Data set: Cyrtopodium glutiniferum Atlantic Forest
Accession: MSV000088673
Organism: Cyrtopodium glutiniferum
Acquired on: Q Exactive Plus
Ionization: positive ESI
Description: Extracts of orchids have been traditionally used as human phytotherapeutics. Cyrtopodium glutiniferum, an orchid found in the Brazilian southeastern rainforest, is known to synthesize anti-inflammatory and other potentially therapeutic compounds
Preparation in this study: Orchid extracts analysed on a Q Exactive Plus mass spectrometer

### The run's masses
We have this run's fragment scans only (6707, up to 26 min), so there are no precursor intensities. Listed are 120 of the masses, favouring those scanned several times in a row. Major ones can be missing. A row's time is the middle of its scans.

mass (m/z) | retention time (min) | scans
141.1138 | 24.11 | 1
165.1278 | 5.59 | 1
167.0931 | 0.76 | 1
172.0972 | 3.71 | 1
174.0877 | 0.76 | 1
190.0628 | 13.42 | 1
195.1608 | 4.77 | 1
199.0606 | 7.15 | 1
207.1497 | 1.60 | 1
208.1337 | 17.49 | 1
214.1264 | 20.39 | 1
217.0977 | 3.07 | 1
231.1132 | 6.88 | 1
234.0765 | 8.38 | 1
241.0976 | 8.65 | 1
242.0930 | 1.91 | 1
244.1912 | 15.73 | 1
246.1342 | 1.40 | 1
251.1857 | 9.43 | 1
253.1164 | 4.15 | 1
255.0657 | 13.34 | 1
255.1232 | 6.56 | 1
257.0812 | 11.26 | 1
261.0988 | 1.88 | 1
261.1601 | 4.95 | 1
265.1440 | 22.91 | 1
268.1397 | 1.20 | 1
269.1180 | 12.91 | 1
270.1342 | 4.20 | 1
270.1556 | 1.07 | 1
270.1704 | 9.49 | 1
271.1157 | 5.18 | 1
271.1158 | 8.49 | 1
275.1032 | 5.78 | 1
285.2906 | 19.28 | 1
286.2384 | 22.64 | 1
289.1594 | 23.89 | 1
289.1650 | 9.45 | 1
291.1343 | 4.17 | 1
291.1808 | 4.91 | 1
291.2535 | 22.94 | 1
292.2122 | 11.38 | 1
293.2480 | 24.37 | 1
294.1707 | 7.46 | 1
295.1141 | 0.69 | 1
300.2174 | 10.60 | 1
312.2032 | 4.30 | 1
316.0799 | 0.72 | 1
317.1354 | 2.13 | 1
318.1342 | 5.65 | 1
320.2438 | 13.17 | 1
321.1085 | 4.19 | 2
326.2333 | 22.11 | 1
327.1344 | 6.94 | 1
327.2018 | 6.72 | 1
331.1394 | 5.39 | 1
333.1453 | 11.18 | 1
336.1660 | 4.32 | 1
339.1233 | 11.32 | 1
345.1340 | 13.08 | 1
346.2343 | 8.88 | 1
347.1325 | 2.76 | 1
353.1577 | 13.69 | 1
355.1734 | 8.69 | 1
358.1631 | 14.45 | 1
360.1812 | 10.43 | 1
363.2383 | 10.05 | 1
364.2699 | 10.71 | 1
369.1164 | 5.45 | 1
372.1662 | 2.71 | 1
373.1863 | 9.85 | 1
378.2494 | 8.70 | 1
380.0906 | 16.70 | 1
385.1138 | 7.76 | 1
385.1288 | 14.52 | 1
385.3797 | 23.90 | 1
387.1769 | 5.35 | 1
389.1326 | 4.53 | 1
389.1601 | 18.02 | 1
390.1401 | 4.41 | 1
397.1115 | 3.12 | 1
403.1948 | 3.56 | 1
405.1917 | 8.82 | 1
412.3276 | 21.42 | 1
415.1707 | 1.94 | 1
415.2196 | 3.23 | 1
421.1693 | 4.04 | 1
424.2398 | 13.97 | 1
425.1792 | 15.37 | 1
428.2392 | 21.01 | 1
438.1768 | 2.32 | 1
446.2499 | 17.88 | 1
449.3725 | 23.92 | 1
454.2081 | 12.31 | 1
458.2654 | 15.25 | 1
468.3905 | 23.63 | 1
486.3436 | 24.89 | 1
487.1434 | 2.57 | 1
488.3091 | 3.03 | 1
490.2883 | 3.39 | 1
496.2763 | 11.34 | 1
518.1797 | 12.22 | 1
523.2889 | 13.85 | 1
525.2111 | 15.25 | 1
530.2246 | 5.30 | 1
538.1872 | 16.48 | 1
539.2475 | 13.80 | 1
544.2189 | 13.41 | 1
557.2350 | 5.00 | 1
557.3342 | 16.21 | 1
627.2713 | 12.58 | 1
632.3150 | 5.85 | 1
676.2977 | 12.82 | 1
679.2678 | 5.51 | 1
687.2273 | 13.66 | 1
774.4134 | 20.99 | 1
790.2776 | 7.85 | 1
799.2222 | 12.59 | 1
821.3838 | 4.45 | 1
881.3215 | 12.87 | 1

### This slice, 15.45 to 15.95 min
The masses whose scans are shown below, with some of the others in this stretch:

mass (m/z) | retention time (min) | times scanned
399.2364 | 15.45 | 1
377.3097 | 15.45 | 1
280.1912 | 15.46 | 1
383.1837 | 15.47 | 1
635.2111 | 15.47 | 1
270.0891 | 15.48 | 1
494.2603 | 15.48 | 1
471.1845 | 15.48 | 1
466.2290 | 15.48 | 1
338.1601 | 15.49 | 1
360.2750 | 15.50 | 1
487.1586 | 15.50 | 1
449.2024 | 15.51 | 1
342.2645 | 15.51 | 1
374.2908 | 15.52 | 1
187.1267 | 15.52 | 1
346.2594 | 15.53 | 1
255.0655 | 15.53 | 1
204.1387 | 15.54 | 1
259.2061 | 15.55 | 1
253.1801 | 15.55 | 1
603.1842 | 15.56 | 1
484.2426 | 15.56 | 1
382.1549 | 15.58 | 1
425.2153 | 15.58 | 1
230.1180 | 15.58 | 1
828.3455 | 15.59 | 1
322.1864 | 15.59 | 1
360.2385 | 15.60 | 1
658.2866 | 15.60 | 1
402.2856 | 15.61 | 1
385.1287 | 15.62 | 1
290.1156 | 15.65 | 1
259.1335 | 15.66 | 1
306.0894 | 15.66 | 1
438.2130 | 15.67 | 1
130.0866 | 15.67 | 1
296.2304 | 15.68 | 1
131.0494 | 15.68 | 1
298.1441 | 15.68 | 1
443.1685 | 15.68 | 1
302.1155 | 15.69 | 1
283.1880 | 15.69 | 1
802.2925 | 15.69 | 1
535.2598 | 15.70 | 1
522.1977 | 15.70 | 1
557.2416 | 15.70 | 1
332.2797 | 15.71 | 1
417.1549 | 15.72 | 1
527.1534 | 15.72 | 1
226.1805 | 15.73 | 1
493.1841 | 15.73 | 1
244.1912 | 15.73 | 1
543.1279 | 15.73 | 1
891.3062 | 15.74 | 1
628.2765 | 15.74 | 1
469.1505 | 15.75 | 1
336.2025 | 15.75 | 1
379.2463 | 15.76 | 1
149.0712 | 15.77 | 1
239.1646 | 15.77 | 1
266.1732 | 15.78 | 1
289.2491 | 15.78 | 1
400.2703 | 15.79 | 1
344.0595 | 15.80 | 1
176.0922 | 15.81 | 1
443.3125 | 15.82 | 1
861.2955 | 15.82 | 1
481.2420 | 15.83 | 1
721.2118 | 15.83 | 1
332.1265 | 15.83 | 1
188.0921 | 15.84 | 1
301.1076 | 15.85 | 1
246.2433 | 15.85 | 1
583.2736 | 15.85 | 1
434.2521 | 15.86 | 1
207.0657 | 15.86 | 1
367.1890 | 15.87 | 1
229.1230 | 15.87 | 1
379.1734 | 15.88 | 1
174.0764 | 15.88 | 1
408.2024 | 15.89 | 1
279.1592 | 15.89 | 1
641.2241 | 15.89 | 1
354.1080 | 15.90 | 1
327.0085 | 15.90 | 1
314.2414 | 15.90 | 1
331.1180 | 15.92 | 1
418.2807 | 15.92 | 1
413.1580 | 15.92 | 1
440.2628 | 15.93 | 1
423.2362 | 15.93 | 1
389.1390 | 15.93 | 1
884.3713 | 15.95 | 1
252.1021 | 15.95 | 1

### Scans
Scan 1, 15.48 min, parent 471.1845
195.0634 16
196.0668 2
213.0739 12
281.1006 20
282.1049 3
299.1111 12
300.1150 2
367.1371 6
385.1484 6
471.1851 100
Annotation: [M+Na]+ of C20H32O11, probably CC(O)CC(=O)OC(C)CC(=O)OC(C)CC(=O)OC(C)CC(=O)OC(C)CC(=O)O. Estimated probability 0.78. Likely class: Carboxylic acids and derivatives.
Assigned peaks:
  195.0634 = C8H12NaO4+
  213.0739 = C8H14NaO5+
  281.1006 = C12H18NaO6+
  299.1111 = C12H20NaO7+
  385.1484 = C16H26NaO9+
  471.1851 = C20H32NaO11+ precursor
Candidates for C20H32O11 [M+Na]+, with the chance of each:
  78% CC(O)CC(=O)OC(C)CC(=O)OC(C)CC(=O)OC(C)CC(=O)OC(C)CC(=O)O
  22% none of these

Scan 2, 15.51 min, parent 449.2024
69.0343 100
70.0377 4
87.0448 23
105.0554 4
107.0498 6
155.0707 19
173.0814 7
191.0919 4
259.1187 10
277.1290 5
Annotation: Comes out with scan 1, and together they fit one molecule, C20H32O11, as [M+Na]+ there and [M+H]+ here. The ion is then C20H33O11+.
Assigned peaks:
  69.0343 = C4H5O+
  87.0448 = C4H7O2+
  105.0554 = C4H9O3+
  107.0498 = C7H7O+
  155.0707 = C8H11O3+
  173.0814 = C8H13O4+
  191.0919 = C8H15O5+
  259.1187 = C12H19O6+
  277.1290 = C12H21O7+

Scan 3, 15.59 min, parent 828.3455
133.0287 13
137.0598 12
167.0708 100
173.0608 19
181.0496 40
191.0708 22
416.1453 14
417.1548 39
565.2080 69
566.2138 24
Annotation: Ion formula C42H54NO16+; adduct and structure open. Estimated probability 0.98.
Assigned peaks:
  133.0287 = C8H5O2+
  137.0598 = C8H9O2+
  167.0708 = C9H11O3+
  173.0608 = C11H9O2+
  181.0496 = C9H9O4+
  191.0708 = C11H11O3+
  416.1453 = C32H18N+
  417.1548 = C32H19N+•

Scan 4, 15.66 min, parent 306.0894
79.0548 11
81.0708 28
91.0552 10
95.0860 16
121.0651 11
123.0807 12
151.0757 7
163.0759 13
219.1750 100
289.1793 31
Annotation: Fragments with one fitting formula: 123.0807 C8H11O+, 121.0651 C8H9O+, 95.0860 C7H11+, 91.0552 C7H7+, 81.0708 C6H9+, 79.0548 C6H7+.

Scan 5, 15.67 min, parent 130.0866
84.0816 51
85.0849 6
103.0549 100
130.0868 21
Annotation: C6H12NO2+; most likely C6H11NO2 as [M+H]+. No structure assigned. Much of the strong signal is not assigned to this ion.

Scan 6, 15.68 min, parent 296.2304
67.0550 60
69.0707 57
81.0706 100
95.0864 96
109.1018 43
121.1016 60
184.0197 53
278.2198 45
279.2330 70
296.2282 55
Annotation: Tentative composition C18H31O3+. What was isolated is the M+1 isotope of that ion. Estimated probability 0.87.

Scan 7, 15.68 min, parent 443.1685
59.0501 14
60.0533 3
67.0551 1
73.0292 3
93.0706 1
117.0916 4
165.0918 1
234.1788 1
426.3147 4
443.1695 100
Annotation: C22H28NaO8+; most likely C22H28O8 as [M+Na]+. No structure assigned. Estimated probability 0.93. Likely class: Stilbenes. This ion alone may not settle the call.
Assigned peaks:
  59.0501 = C3H7O+
  67.0551 = C5H7+
  73.0292 = C3H5O2+
  93.0706 = C7H9+
  117.0916 = C6H13O2+
  165.0918 = C10H13O2+
  443.1695 = C22H28NaO8+ precursor

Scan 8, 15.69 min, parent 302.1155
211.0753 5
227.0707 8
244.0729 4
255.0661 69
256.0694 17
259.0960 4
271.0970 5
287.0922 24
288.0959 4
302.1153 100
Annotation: Reads as metal adduct ion. Estimated probability 0.55.

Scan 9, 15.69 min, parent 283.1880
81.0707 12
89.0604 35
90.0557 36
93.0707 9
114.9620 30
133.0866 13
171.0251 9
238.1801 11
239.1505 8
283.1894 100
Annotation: Tentative composition C14H28NaO4+. Estimated probability 0.79.
Assigned peaks:
  81.0707 = C6H9+
  93.0707 = C7H9+
  283.1894 = C14H28NaO4+ precursor

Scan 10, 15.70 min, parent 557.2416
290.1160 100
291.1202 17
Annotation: Tentative composition C34H34N2NaO4+. Estimated probability 0.60.
Assigned peaks:
  290.1160 = C17H17NNaO2+

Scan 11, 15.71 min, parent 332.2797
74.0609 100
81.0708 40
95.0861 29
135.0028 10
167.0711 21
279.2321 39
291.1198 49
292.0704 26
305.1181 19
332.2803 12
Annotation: Tentative composition C18H38NO4+. This scan alone may not settle the call. Estimated probability 0.80.
Assigned peaks:
  81.0708 = C6H9+
  95.0861 = C7H11+
  332.2803 = C18H38NO4+ precursor

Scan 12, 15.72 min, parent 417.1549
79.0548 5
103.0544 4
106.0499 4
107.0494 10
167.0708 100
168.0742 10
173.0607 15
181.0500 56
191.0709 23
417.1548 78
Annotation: Tentatively Ciwujiatone, COc1cc(C(=O)C2COC(c3cc(OC)c(O)c(OC)c3)C2CO)cc(OC)c1O or a related isomer (C22H26O9, [M+H-H2O]+). Estimated probability 0.51. Likely class: Furanoid lignans.
Assigned peaks:
  79.0548 = C6H7+
  107.0494 = C7H7O+
  167.0708 = C9H11O3+
  173.0607 = C11H9O2+
  181.0500 = C9H9O4+
  191.0709 = C11H11O3+
  417.1548 = C22H25O8+ precursor
Candidates for C22H26O9 [M+H-H2O]+, with the chance of each:
  35% Ciwujiatone, COc1cc(C(=O)C2COC(c3cc(OC)c(O)c(OC)c3)C2CO)cc(OC)c1O
  3% COc1cc(C2OCC3C2COC3(O)c2cc(OC)c(O)c(OC)c2)cc(OC)c1O (in silico)
  62% none of these

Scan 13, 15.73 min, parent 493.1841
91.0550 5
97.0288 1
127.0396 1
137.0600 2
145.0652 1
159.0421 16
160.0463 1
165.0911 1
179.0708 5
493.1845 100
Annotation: Fragments with one fitting formula: 127.0396 C6H7O3+, 97.0288 C5H5O2+, 91.0550 C7H7+. Often a marker: 91.0550 (benzyl or tropylium); isomers are possible.

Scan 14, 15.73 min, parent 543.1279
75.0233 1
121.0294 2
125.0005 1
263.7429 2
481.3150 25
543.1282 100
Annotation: Ion formula C25H28KO11+; adduct and structure open. This ion alone may not settle the call.

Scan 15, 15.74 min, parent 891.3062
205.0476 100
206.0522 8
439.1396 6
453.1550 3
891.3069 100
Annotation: C44H52NaO18+; most likely C44H52O18 as [M+Na]+. No structure assigned. Estimated probability 0.81.
Assigned peaks:
  205.0476 = C9H10NaO4+
  439.1396 = C22H24NaO8+
  891.3069 = C44H52NaO18+ precursor
Candidates for C44H52O18 [M+Na]+, with the chance of each:
  14% COc1cc(C(=O)C(CO)Oc2c(OC)cc(C3OCC4C(c5cc(OC)c(OC(CO)C(O)c6cc(OC)c(O)c(OC)c6)c(OC)c5)OCC34)cc2OC)cc(OC)c1O (in silico)
  4% COc1cc(C(=O)C(CO)Oc2c(OC)cc(C(O)C(CO)Oc3c(OC)cc(C4OCC5C(c6cc(OC)c(O)c(OC)c6)OCC45)cc3OC)cc2OC)cc(OC)c1O (in silico)
  82% none of these

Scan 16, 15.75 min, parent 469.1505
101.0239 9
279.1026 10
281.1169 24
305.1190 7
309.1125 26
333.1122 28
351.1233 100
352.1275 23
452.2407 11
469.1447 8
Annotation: C25H25O9+; most likely C25H24O9 as [M+H]+. No structure assigned.

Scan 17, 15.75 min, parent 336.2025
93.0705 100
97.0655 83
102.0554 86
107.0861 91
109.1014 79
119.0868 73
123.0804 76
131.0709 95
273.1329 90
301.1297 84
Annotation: Tentative composition C15H30NO7+. The call may need more than this one scan. Estimated probability 0.72.
Assigned peaks:
  93.0705 = C7H9+
  97.0655 = C6H9O+
  107.0861 = C8H11+
  109.1014 = C8H13+
  119.0868 = C9H11+
  123.0804 = C8H11O+
  131.0709 = C6H11O3+

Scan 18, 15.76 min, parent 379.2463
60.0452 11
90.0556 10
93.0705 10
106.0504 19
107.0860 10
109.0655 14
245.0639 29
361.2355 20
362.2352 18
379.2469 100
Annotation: Tentative composition C20H36NaO5+. This ion alone may not settle the call.

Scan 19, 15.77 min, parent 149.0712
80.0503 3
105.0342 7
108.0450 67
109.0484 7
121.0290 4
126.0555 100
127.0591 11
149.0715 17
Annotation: Tentative composition C8H9N2O+. Much of the strong signal is not assigned to this ion.

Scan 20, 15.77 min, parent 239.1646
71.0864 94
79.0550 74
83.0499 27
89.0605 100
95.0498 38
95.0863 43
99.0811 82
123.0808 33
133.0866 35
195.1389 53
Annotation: Probably FA 14:3;O, C14H22O3, as [M+H]+. Estimated probability 0.71.
Assigned peaks:
  71.0864 = C5H11+
  79.0550 = C6H7+
  83.0499 = C5H7O+
  95.0498 = C6H7O+
  95.0863 = C7H11+
  99.0811 = C6H11O+
  123.0808 = C8H11O+
  195.1389 = C12H19O2+

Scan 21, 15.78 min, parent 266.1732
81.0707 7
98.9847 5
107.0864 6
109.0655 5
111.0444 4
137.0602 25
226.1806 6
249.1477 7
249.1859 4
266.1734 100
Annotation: C13H25NNaO3+; most likely C13H25NO3 as [M+Na]+. No structure assigned. This ion alone may not settle the call. Estimated probability 0.81.
Assigned peaks:
  81.0707 = C6H9+
  107.0864 = C8H11+
  109.0655 = C7H9O+
  111.0444 = C6H7O2+
  137.0602 = C8H9O2+
  226.1806 = C13H24NO2+
  249.1477 = C13H22NaO3+
  266.1734 = C13H25NNaO3+ precursor

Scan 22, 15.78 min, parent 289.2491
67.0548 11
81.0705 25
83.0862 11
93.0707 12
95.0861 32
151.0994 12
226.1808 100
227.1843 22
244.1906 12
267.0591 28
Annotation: Fragments with one fitting formula: 95.0861 C7H11+, 83.0862 C6H11+, 81.0705 C6H9+, 67.0548 C5H7+. Candidate ion formulas, none certain: C15H33N2O3+ 0.44.

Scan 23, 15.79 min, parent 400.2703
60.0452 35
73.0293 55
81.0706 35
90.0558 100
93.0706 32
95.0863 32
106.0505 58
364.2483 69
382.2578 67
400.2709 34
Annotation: C21H38NO6+; most likely C21H37NO6 as [M+H]+. No structure assigned. Estimated probability 0.87.
Assigned peaks:
  60.0452 = C2H6NO+
  73.0293 = C3H5O2+
  81.0706 = C6H9+
  90.0558 = C3H8NO2+
  93.0706 = C7H9+
  95.0863 = C7H11+
  106.0505 = C3H8NO3+
  400.2709 = C21H38NO6+ precursor

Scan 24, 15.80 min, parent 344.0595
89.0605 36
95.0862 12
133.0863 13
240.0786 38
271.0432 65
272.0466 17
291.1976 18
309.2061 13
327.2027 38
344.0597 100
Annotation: Fragments with one fitting formula: 133.0863 C6H13O3+, 95.0862 C7H11+, 89.0605 C4H9O2+. Often a marker: 133.0863 (polyethylene glycol unit), 89.0605 (polyethylene glycol unit); isomers are possible.

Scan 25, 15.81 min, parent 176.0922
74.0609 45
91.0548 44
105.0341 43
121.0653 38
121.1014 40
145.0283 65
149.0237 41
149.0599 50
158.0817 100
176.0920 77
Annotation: C7H14NO4+; most likely C7H13NO4 as [M+H]+. No structure assigned.

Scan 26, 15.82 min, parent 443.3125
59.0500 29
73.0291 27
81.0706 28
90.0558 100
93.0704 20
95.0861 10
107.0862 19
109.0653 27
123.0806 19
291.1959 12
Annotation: Fragments with one fitting formula: 109.0653 C7H9O+, 107.0862 C8H11+, 95.0861 C7H11+, 93.0704 C7H9+, 90.0558 C3H8NO2+, 81.0706 C6H9+, 73.0291 C3H5O2+. Candidate ion formulas, none certain: C23H43N2O6+ 0.34.

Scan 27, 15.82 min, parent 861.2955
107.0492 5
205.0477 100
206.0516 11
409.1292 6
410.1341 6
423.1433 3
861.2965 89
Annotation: Tentative composition C43H50NaO17+. Estimated probability 0.65.
Assigned peaks:
  107.0492 = C7H7O+
  205.0477 = C9H10NaO4+
  409.1292 = C21H22NaO7+
  861.2965 = C43H50NaO17+ precursor
Candidates for C43H50O17 [M+Na]+, with the chance of each:
  13% COc1cc(C(O)C(CO)Oc2c(OC)cc(C(O)C(CO)Oc3c(OC)cc(C4Oc5c(OC)cc(C=CC=O)cc5C4CO)cc3OC)cc2OC)cc(OC)c1O (in silico)
  87% none of these

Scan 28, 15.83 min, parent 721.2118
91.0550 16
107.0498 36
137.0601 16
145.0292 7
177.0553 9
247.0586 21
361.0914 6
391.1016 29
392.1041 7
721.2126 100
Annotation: Fragments with one fitting formula: 107.0498 C7H7O+, 91.0550 C7H7+. Often a marker: 91.0550 (benzyl or tropylium); isomers are possible.

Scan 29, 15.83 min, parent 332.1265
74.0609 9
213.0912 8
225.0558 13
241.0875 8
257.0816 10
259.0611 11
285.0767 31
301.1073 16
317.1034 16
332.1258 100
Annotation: Fragments with one fitting formula: 74.0609 C3H8NO+.

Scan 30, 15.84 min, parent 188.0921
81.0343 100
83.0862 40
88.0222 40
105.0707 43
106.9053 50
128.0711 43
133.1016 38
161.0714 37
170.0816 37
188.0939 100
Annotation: Ion formula C8H14NO4+; adduct and structure open.

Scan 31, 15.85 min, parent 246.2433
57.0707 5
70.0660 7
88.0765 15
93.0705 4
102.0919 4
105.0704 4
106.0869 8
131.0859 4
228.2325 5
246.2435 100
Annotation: Ion formula C14H32NO2+; adduct and structure open. Estimated probability 1.00.
Assigned peaks:
  57.0707 = C4H9+
  93.0705 = C7H9+
  228.2325 = C14H30NO+
  246.2435 = C14H32NO2+ precursor

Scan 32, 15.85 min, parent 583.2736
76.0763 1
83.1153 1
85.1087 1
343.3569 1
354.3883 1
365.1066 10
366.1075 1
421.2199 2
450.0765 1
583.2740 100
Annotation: Tentative composition C27H44NaO12+. Estimated probability 0.73. Likely class: Prenol lipids.
Assigned peaks:
  365.1066 = C12H22NaO11+
  583.2740 = C27H44NaO12+ precursor

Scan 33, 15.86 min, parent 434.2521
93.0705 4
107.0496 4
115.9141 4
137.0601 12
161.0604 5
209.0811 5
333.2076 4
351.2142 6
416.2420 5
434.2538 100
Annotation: Mass differences fit H2O to 416.2420. Fragments with one fitting formula: 107.0496 C7H7O+, 93.0705 C7H9+.

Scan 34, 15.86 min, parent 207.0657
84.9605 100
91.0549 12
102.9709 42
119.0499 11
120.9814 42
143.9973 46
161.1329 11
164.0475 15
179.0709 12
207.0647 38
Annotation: Ion formula C11H11O4+; adduct and structure open. Much of the strong signal is not assigned to this ion.

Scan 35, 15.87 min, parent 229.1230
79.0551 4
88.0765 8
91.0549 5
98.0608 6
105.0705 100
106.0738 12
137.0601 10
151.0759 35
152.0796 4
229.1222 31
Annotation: C15H17O2+; most likely C15H16O2 as [M+H]+. No structure assigned. Estimated probability 0.99. Likely class: Stilbenes.
Assigned peaks:
  79.0551 = C6H7+
  91.0549 = C7H7+
  105.0705 = C8H9+
  137.0601 = C8H9O2+
  151.0759 = C9H11O2+
  229.1222 = C15H17O2+ precursor
Candidates for C15H16O2 [M+H]+, with the chance of each:
  29% COc1cc(O)cc(CCc2ccccc2)c1
  71% none of these

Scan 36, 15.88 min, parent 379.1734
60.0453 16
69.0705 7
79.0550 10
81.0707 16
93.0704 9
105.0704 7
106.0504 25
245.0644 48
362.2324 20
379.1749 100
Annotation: C18H28NaO7+; most likely C18H28O7 as [M+Na]+. No structure assigned. Estimated probability 0.91.
Assigned peaks:
  69.0705 = C5H9+
  79.0550 = C6H7+
  81.0707 = C6H9+
  93.0704 = C7H9+
  105.0704 = C8H9+
  245.0644 = C8H14NaO7+
  379.1749 = C18H28NaO7+ precursor

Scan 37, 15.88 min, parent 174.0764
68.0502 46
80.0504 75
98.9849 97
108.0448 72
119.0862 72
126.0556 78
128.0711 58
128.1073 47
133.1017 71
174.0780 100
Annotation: Tentative composition C7H12NO4+. Estimated probability 0.76.
Assigned peaks:
  68.0502 = C4H6N+
  80.0504 = C5H6N+
  108.0448 = C6H6NO+
  126.0556 = C6H8NO2+
  128.0711 = C6H10NO2+
  174.0780 = C7H12NO4+ precursor

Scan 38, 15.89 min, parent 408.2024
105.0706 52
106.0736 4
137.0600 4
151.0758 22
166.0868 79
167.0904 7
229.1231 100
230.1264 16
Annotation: Ion formula C21H30NO7+; adduct and structure open. Estimated probability 0.99. Likely class: Stilbenes.
Assigned peaks:
  105.0706 = C8H9+
  137.0600 = C8H9O2+
  151.0758 = C9H11O2+
  166.0868 = C9H12NO2+
  229.1231 = C15H17O2+

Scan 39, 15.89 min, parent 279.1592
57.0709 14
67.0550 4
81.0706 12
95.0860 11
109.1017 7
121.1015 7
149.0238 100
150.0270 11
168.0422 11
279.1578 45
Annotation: C16H23O4+; most likely C16H22O4 as [M+H]+. No structure assigned. Estimated probability 0.96. Likely class: Benzene and substituted derivatives.
Assigned peaks:
  57.0709 = C4H9+
  67.0550 = C5H7+
  81.0706 = C6H9+
  95.0860 = C7H11+
  109.1017 = C8H13+
  121.1015 = C9H13+
  149.0238 = C8H5O3+
  168.0422 = C8H8O4+•
  279.1578 = C16H23O4+ precursor

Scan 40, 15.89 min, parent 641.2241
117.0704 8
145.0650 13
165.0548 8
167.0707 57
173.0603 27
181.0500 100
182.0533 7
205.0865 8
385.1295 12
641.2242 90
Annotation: C33H37O13+; most likely C33H36O13 as [M+H]+. No structure assigned. Estimated probability 0.77. Likely class: Furanoid lignans.
Assigned peaks:
  117.0704 = C9H9+
  145.0650 = C10H9O+
  165.0548 = C9H9O3+
  167.0707 = C9H11O3+
  173.0603 = C11H9O2+
  181.0500 = C9H9O4+
  205.0865 = C12H13O3+
  385.1295 = C21H21O7+
  641.2242 = C33H37O13+ precursor

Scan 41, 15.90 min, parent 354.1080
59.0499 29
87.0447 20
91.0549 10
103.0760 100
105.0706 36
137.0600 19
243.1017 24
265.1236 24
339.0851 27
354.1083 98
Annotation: Fragments with one fitting formula: 105.0706 C8H9+, 103.0760 C5H11O2+, 91.0549 C7H7+, 87.0447 C4H7O2+, 59.0499 C3H7O+.

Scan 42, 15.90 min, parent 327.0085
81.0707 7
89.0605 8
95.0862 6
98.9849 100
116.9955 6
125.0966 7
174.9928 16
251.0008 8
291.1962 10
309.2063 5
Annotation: Tentative composition C9H19Cl3O4P+.

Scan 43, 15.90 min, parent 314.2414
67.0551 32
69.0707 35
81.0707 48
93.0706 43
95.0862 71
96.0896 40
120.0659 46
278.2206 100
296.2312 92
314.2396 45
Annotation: Ion formula C18H33O4+; adduct and structure open. What was isolated is the M+1 isotope of that ion.

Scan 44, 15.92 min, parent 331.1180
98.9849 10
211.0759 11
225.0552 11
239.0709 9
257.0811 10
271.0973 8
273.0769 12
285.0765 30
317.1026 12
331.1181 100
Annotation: Ion formula C18H19O6+; adduct and structure open. Estimated probability 0.98.
Assigned peaks:
  211.0759 = C14H11O2+
  225.0552 = C14H9O3+
  239.0709 = C15H11O3+
  271.0973 = C16H15O4+
  273.0769 = C15H13O5+
  285.0765 = C16H13O5+
  331.1181 = C18H19O6+ precursor

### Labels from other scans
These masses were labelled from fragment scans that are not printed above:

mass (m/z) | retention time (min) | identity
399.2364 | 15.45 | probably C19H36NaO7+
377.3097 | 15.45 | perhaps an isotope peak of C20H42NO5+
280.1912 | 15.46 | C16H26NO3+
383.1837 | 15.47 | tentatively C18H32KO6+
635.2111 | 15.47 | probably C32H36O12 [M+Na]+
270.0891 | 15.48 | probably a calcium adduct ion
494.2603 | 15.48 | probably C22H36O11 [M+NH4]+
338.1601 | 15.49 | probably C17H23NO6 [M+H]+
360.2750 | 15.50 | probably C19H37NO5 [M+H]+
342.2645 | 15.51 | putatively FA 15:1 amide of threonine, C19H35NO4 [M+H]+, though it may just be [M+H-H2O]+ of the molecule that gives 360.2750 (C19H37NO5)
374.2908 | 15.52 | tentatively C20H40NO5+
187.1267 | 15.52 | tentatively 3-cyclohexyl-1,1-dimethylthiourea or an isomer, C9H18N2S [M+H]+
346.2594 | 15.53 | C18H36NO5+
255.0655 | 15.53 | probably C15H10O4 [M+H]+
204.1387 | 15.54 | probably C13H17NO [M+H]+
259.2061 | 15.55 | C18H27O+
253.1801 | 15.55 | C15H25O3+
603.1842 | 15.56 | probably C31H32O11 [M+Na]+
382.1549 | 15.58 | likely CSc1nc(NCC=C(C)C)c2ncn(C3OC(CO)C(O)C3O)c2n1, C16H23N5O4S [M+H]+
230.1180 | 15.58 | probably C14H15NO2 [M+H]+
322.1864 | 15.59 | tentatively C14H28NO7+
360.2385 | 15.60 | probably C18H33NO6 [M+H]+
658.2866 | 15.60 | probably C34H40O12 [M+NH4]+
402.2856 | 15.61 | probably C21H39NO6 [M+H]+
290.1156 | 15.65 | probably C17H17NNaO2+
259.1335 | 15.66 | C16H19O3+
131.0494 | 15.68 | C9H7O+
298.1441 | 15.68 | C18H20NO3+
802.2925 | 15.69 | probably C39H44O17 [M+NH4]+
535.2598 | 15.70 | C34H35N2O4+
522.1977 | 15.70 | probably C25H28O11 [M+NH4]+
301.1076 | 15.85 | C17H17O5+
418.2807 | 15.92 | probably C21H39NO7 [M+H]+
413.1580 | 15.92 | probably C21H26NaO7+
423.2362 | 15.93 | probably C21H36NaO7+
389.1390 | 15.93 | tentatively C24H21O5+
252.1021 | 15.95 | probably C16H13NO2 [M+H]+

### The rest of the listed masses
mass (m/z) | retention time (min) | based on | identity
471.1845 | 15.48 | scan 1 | likely CC(O)CC(=O)OC(C)CC(=O)OC(C)CC(=O)OC(C)CC(=O)OC(C)CC(=O)O, C20H32O11 [M+Na]+
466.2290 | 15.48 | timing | probably [M+NH4]+ of the molecule that gives 471.1845 (C20H32O11)
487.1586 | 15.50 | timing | probably [M+K]+ of the molecule that gives 471.1845 (C20H32O11)
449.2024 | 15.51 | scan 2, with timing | probably [M+H]+ of the molecule that gives 471.1845 (C20H32O11)
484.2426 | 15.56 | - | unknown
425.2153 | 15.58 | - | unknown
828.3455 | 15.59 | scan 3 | C42H54NO16+
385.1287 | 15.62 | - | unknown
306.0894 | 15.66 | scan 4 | unknown
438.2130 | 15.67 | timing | probably [M+NH4]+ of the molecule that gives 443.1685 (C22H28O8)
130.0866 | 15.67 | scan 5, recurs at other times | probably C6H11NO2 [M+H]+ (the spectrum may be mixed) (perhaps background, or a peak's tail)
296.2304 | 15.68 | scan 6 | perhaps an isotope peak of C18H31O3+
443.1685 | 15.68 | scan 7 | probably C22H28O8 [M+Na]+
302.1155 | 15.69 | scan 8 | probably a metal adduct ion
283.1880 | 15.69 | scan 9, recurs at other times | tentatively C14H28NaO4+ (perhaps background, or a peak's tail)
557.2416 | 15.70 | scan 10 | tentatively C34H34N2NaO4+
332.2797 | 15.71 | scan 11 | tentatively C18H38NO4+
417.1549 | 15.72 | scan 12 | tentatively Ciwujiatone or an isomer, C22H26O9 [M+H-H2O]+
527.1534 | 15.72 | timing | probably [M+Na]+ of the molecule that gives 522.1977 (C25H28O11)
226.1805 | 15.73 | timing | probably [M+H-H2O]+ of the molecule that gives 266.1732 (C13H25NO3)
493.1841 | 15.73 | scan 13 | unknown
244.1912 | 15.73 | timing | probably [M+H]+ of the molecule that gives 266.1732 (C13H25NO3)
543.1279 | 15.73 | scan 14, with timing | probably [M+K]+ of the molecule that gives 522.1977 (C25H28O11)
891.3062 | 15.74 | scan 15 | probably C44H52O18 [M+Na]+
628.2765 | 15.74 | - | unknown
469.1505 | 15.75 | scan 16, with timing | probably [M+H-2H2O]+ of the molecule that gives 522.1977 (C25H28O11)
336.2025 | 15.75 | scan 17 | tentatively C15H30NO7+
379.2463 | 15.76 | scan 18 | tentatively C20H36NaO5+
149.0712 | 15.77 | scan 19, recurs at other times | tentatively C8H9N2O+ (the spectrum may be mixed) (perhaps background, or a peak's tail)
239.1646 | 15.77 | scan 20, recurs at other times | likely FA 14:3;O, C14H22O3 [M+H]+ (perhaps background, or a peak's tail)
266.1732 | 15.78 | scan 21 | probably C13H25NO3 [M+Na]+
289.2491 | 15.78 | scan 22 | unknown
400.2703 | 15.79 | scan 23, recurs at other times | probably C21H37NO6 [M+H]+ (perhaps background, or a peak's tail)
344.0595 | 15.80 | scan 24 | unknown
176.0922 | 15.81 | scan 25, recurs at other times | probably C7H13NO4 [M+H]+ (perhaps background, or a peak's tail)
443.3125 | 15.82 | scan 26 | unknown
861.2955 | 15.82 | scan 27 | tentatively C43H50NaO17+
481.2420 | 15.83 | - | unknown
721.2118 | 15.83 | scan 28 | unknown
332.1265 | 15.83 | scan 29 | unknown
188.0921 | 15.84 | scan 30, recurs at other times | probably C8H14NO4+ (perhaps background, or a peak's tail)
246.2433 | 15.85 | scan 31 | C14H32NO2+
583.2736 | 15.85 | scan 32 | tentatively C27H44NaO12+
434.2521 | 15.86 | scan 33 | unknown
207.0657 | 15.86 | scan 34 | probably C11H11O4+ (the spectrum may be mixed)
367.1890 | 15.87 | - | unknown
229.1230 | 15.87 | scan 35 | probably C15H16O2 [M+H]+
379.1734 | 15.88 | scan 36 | probably C18H28O7 [M+Na]+
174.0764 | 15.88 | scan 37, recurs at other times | tentatively C7H12NO4+ (perhaps background, or a peak's tail)
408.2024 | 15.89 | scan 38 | C21H30NO7+
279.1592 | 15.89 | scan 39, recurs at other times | probably C16H22O4 [M+H]+ (perhaps background, or a peak's tail)
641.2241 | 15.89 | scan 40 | probably C33H36O13 [M+H]+
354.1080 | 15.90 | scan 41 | unknown
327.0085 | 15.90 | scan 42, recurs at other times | tentatively C9H19Cl3O4P+ (perhaps background, or a peak's tail)
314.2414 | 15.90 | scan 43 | perhaps an isotope peak of C18H33O4+
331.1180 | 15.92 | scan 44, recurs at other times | C18H19O6+ (perhaps background, or a peak's tail)
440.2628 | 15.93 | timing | probably [M+Na]+ of the molecule that gives 418.2807 (C21H39NO7)
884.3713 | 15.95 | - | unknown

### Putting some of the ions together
- At 15.48 min, 4 masses probably come from one molecule, likely CC(O)CC(=O)OC(C)CC(=O)OC(C)CC(=O)OC(C)CC(=O)OC(C)CC(=O)O (C20H32O11): 471.1845 [M+Na]+, 449.2024 [M+H]+, 466.2290 [M+NH4]+ and 487.1586 [M+K]+.
- At 15.68 min, 2 masses probably come from one molecule, C22H28O8: 443.1685 [M+Na]+ and 438.2130 [M+NH4]+.
- At 15.70 min, 4 masses probably come from one molecule, C25H28O11: 522.1977 [M+NH4]+, 527.1534 [M+Na]+, 543.1279 [M+K]+ and 469.1505 [M+H-2H2O]+.
- At 15.78 min, 3 masses probably come from one molecule, C13H25NO3: 266.1732 [M+Na]+, 244.1912 [M+H]+ and 226.1805 [M+H-H2O]+.
- At 15.92 min, 2 masses probably come from one molecule, C21H39NO7: 418.2807 [M+H]+ and 440.2628 [M+Na]+.